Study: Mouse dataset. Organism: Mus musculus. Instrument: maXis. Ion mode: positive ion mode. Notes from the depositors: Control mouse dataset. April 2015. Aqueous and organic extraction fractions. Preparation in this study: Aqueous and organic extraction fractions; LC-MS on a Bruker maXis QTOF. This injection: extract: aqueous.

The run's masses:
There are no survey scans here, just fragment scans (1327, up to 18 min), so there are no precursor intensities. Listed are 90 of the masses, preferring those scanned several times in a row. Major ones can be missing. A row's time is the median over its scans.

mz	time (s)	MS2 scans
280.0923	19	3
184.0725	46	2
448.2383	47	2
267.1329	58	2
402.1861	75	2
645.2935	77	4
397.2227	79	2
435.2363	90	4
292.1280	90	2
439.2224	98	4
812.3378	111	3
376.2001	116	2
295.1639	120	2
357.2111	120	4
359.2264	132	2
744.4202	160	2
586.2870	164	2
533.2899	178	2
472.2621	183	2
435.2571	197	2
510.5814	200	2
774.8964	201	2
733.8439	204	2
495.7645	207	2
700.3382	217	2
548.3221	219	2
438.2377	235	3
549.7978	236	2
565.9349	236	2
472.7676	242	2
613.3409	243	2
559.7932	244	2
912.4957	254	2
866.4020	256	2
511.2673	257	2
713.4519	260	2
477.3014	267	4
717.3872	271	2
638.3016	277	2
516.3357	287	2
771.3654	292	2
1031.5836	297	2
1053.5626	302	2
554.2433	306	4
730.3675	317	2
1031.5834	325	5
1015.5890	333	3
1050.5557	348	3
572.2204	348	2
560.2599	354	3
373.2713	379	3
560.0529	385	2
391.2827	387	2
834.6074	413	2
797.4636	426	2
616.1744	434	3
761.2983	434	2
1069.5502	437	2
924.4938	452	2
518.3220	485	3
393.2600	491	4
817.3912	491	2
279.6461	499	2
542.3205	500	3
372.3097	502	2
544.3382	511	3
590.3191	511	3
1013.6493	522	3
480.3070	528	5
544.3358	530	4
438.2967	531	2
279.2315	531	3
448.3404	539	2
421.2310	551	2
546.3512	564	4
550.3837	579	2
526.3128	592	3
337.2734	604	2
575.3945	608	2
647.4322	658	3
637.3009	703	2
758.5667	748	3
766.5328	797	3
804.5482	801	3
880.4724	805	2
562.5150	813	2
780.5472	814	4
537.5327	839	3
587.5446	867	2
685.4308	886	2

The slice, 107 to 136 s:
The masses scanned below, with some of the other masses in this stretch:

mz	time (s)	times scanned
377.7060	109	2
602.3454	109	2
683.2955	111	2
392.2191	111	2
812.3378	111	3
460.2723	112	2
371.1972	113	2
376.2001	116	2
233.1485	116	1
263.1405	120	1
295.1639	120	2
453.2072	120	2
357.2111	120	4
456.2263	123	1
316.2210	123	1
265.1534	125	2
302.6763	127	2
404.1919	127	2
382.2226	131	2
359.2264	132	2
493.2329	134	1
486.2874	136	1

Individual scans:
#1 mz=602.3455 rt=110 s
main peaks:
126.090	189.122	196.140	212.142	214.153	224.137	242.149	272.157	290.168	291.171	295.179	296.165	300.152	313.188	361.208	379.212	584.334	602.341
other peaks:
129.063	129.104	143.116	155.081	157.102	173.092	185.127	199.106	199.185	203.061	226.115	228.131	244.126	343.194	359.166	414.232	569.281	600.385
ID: Mass differences fit H2O to 584.334. Small ions: 157.102 C12H13+. No confident formula. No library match.

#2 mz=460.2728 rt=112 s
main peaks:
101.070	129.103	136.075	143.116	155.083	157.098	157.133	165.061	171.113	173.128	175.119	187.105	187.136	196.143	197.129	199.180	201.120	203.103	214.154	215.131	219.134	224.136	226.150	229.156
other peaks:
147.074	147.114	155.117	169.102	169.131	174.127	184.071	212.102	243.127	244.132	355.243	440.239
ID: Ion C20H38N5O7+, likely [M+H]+ of C20H37N5O7; structure open. A better scan would help confirm this. Estimated probability 0.91.
Peak assignments: 101.070 = C4H9N2O+ | 136.075 = C8H10NO+ | 155.117 = C8H15N2O+ | 157.098 = C7H13N2O2+ | 157.133 = C8H17N2O+ | 169.102 = C13H13+ | 171.113 = C8H15N2O2+ | 173.128 = C8H17N2O2+ | 174.127 = C12H16N+ | 175.119 = C6H15N4O2+ | 184.071 = C7H10N3O3+ | 196.143 = C10H18N3O+ | 197.129 = C10H17N2O2+ | 199.180 = C11H23N2O+ | 203.103 = C8H15N2O4+ | 212.102 = C9H14N3O3+ | 214.154 = C10H20N3O2+ | 219.134 = C9H19N2O4+ | 224.136 = C6H18N5O4+ | 226.150 = C6H20N5O4+ | 244.132 = C15H18NO2+ | 355.243 = C15H35N2O7+

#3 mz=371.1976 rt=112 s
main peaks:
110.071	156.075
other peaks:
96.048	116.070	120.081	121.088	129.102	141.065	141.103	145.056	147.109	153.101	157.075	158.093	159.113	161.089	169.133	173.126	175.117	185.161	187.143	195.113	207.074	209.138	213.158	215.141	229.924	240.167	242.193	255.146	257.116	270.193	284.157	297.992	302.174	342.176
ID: Small ions: 141.103 C7H13N2O+, 116.070 C5H10NO2+. No confident formula. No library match.

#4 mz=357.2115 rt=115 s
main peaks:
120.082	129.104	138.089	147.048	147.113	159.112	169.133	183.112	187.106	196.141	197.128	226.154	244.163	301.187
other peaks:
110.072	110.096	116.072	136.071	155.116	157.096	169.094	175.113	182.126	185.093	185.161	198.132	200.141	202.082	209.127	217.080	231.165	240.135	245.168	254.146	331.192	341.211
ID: Small ions: 116.072 C5H10NO2+, 110.096 C7H12N+. No confident formula. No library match.

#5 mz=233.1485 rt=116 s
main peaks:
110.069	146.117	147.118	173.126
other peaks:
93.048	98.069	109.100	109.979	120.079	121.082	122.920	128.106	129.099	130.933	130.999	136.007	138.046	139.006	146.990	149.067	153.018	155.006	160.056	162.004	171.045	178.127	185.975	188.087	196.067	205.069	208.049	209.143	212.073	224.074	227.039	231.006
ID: Ion formula probably C10H21N2O4+. Much of the strong signal is not assigned to this ion.

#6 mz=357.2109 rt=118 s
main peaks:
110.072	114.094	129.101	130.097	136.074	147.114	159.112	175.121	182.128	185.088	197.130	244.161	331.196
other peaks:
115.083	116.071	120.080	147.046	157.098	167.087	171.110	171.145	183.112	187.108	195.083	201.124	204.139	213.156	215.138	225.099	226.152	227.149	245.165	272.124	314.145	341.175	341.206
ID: Small ions: 116.071 C5H10NO2+. No confident formula. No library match.

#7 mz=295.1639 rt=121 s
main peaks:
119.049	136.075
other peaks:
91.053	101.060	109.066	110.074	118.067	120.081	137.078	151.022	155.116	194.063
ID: [M+H]+ of C15H22N2O4; probably H-Tyr-Leu-OH, CC(C)CC(NC(=O)C(N)Cc1ccc(O)cc1)C(=O)O or a near isomer. Estimated probability 0.90. Class: Carboxylic acids and derivatives.
Structure candidates for C15H22N2O4 [M+H]+, most likely first: H-Tyr-Leu-OH, CC(C)CC(NC(=O)C(N)Cc1ccc(O)cc1)C(=O)O, p=0.38 | H-Tyr-Ile-OH, CCC(C)C(NC(=O)C(N)Cc1ccc(O)cc1)C(=O)O, p=0.09 | none of these, p=0.53
Peak assignments: 91.053 = C7H7+ | 119.049 = C8H7O+ | 136.075 = C8H10NO+ | 155.116 = C8H15N2O+

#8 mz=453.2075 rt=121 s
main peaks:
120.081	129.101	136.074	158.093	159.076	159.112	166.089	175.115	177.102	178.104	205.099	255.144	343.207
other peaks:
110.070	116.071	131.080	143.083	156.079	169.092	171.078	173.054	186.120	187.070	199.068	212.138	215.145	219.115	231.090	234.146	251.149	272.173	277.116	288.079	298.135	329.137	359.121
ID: Small ions: 173.054 C6H9N2O4+, 131.080 C5H11N2O2+, 116.071 C5H10NO2+. No confident formula. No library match.

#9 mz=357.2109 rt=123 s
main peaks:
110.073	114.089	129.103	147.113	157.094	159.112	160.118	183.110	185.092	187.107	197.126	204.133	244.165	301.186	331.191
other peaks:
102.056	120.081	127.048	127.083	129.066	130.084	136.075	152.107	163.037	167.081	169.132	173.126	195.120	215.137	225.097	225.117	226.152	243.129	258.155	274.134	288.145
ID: Small ions: 102.056 C4H8NO2+. No confident formula. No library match.

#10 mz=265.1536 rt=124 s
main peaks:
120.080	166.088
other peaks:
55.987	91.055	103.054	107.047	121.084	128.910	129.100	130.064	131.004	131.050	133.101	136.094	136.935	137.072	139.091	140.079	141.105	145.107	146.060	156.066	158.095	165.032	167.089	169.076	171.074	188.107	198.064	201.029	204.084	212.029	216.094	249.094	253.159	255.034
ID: Ion C14H21N2O3+, likely [M+H]+ of C14H20N2O3; structure open. Estimated probability 0.80.
Peak assignments: 91.055 = C7H7+ | 103.054 = C8H7+ | 107.047 = C7H7O+ | 130.064 = C9H8N+ | 131.050 = C9H7O+ | 133.101 = C10H13+ | 146.060 = C9H8NO+ | 156.066 = C7H10NO3+ | 158.095 = C11H12N+ | 169.076 = C11H9N2+ | 188.107 = C12H14NO+

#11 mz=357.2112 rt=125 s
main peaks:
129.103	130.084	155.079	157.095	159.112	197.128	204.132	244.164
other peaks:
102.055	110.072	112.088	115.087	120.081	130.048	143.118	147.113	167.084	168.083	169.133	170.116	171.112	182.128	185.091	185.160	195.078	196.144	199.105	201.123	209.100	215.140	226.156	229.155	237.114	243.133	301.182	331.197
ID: Small ions: 115.087 C5H11N2O+, 102.055 C4H8NO2+. No confident formula. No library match.

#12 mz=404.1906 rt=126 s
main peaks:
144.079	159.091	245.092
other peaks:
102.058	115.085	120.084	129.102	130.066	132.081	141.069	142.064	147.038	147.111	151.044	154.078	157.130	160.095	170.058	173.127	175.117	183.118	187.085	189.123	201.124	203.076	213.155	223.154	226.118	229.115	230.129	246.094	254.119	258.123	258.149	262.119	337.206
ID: Ion C19H26N5O5+, likely [M+H]+ of C19H25N5O5; structure open. Estimated probability 0.93.
Structure candidates for C19H25N5O5 [M+H]+, most likely first: CC(N)C(=O)NC(C)C(=O)NC(Cc1c[nH]c2ccccc12)C(=O)NCC(=O)O (in silico), p=0.22 | none of these, p=0.78
Peak assignments: 130.066 = C9H8N+ | 132.081 = C9H10N+ | 141.069 = C11H9+ | 142.064 = C10H8N+ | 144.079 = C10H10N+ | 159.091 = C10H11N2+ | 173.127 = C8H17N2O2+ | 175.117 = C6H15N4O2+ | 189.123 = C8H17N2O3+ | 201.124 = C9H17N2O3+ | 203.076 = C6H11N4O4+ | 226.118 = C10H16N3O3+ | 230.129 = C13H16N3O+ | 245.092 = C13H13N2O3+ | 254.119 = C16H16NO2+ | 258.123 = C14H16N3O2+ | 258.149 = C16H20NO2+

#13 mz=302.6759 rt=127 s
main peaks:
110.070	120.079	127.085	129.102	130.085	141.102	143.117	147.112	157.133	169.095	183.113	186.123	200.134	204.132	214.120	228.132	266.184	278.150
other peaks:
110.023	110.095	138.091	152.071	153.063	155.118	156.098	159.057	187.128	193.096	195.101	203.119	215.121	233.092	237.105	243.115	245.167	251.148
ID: No confident formula. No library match.

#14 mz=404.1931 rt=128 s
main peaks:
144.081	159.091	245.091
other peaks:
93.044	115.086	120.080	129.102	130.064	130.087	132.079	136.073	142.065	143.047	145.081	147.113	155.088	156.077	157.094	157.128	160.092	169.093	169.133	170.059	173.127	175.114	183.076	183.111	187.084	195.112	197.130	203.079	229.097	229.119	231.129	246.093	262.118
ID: Ion C19H26N5O5+, likely [M+H]+ of C19H25N5O5; structure open. A better scan would help confirm this. Estimated probability 0.92.
Structure candidates for C19H25N5O5 [M+H]+, most likely first: CC(N)C(=O)NC(C)C(=O)NC(Cc1c[nH]c2ccccc12)C(=O)NCC(=O)O (in silico), p=0.20 | none of these, p=0.80
Peak assignments: 93.044 = C5H5N2+ | 115.086 = C5H11N2O+ | 130.064 = C9H8N+ | 130.087 = C6H12NO2+ | 142.065 = C10H8N+ | 144.081 = C10H10N+ | 147.113 = C6H15N2O2+ | 156.077 = C6H10N3O2+ | 159.091 = C10H11N2+ | 169.133 = C9H17N2O+ | 170.059 = C11H8NO+ | 173.127 = C8H17N2O2+ | 183.076 = C8H11N2O3+ | 195.112 = C10H15N2O2+ | 229.097 = C13H13N2O2+ | 229.119 = C10H17N2O4+ | 245.091 = C13H13N2O3+ | 262.118 = C13H16N3O3+

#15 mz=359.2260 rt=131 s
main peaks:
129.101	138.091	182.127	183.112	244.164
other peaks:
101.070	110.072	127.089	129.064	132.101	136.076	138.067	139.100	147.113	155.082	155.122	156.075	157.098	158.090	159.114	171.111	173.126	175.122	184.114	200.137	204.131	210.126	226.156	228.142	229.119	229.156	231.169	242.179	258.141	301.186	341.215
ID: Ion formula probably C16H31N4O5+. A better scan would help confirm this. Estimated probability 0.56.
Structure candidates for C16H30N4O5 [M+H]+, most likely first: Gln-Val-Leu, CC(C)CC(NC(=O)C(NC(=O)C(N)CCC(N)=O)C(C)C)C(=O)O, p=0.20 | Gln-Val-Ile, CCC(C)C(NC(=O)C(NC(=O)C(N)CCC(N)=O)C(C)C)C(=O)O, p=0.06 | none of these, p=0.74
Peak assignments: 101.070 = C4H9N2O+ | 110.072 = C5H8N3+ | 129.064 = C5H9N2O2+ | 132.101 = C6H14NO2+ | 136.076 = C8H10NO+ | 138.091 = C8H12NO+ | 147.113 = C6H15N2O2+ | 155.082 = C7H11N2O2+ | 157.098 = C7H13N2O2+ | 171.111 = C8H15N2O2+ | 175.122 = C11H15N2+ | 182.127 = C9H16N3O+ | 183.112 = C9H15N2O2+ | 200.137 = C9H18N3O2+ | 210.126 = C15H16N+ | 229.119 = C10H17N2O4+ | 229.156 = C11H21N2O3+ | 231.169 = C11H23N2O3+ | 244.164 = C11H22N3O3+ | 301.186 = C13H25N4O4+ | 341.215 = C16H29N4O4+

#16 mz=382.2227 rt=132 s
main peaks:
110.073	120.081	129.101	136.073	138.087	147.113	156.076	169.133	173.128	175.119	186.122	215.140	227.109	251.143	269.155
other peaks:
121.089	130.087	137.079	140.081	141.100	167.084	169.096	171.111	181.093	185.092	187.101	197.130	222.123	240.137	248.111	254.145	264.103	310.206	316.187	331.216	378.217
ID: Small ions: 130.087 C6H12NO2+. No confident formula. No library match.

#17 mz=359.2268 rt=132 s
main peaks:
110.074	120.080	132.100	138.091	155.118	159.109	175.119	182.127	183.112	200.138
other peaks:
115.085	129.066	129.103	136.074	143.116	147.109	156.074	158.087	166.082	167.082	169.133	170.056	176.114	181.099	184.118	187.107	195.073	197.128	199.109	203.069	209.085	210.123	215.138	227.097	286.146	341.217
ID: Ion C16H31N4O5+, likely [M+H]+ of C16H30N4O5; structure open. A better scan would help confirm this. Estimated probability 0.78.
Structure candidates for C16H30N4O5 [M+H]+, most likely first: Gln-Val-Leu, CC(C)CC(NC(=O)C(NC(=O)C(N)CCC(N)=O)C(C)C)C(=O)O, p=0.27 | Gln-Val-Ile, CCC(C)C(NC(=O)C(NC(=O)C(N)CCC(N)=O)C(C)C)C(=O)O, p=0.08 | none of these, p=0.65
Peak assignments: 115.085 = C5H11N2O+ | 129.066 = C5H9N2O2+ | 138.091 = C8H12NO+ | 143.116 = C7H15N2O+ | 155.118 = C8H15N2O+ | 166.082 = C4H12N3O4+ | 167.082 = C8H11N2O2+ | 169.133 = C9H17N2O+ | 170.056 = C6H8N3O3+ | 175.119 = C6H15N4O2+ | 182.127 = C9H16N3O+ | 183.112 = C9H15N2O2+ | 187.107 = C8H15N2O3+ | 195.073 = C4H11N4O5+ | 197.128 = C10H17N2O2+ | 200.138 = C9H18N3O2+ | 210.123 = C10H16N3O2+ | 215.138 = C10H19N2O3+ | 341.217 = C16H29N4O4+

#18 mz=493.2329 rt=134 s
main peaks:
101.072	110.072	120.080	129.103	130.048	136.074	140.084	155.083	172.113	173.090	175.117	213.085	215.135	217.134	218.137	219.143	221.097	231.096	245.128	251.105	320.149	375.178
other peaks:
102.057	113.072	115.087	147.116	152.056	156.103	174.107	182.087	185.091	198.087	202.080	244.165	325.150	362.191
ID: Ion formula probably C20H37N4O8S+. A better scan would help confirm this. Estimated probability 0.57.
Peak assignments: 101.072 = C4H9N2O+ | 113.072 = C5H9N2O+ | 115.087 = C5H11N2O+ | 147.116 = C11H15+ | 152.056 = C4H10NO5+ | 156.103 = C8H14NO2+ | 172.113 = C12H14N+ | 175.117 = C6H15N4O2+ | 185.091 = C8H13N2O3+ | 198.087 = C8H12N3O3+ | 213.085 = C9H13N2O4+ | 217.134 = C13H17N2O+ | 219.143 = C8H19N4O3+ | 244.165 = C11H22N3O3+ | 245.128 = C14H17N2O2+ | 320.149 = C17H22NO5+ | 325.150 = C14H21N4O5+

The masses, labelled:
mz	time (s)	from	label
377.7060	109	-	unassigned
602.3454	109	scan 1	unassigned
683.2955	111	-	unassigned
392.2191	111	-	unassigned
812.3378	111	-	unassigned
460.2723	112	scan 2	probably C20H37N5O7 [M+H]+
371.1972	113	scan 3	unassigned
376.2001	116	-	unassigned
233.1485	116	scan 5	tentatively C10H21N2O4+ (the spectrum may be mixed)
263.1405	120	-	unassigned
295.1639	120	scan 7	likely H-Tyr-Leu-OH or an isomer, C15H22N2O4 [M+H]+
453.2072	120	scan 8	unassigned
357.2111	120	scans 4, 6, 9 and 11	unassigned
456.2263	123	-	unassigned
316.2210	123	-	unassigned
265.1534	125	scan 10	probably C14H20N2O3 [M+H]+
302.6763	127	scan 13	unassigned
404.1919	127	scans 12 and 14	probably C19H25N5O5 [M+H]+
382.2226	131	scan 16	unassigned
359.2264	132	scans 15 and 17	probably C16H30N4O5 [M+H]+
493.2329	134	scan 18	tentatively C20H37N4O8S+
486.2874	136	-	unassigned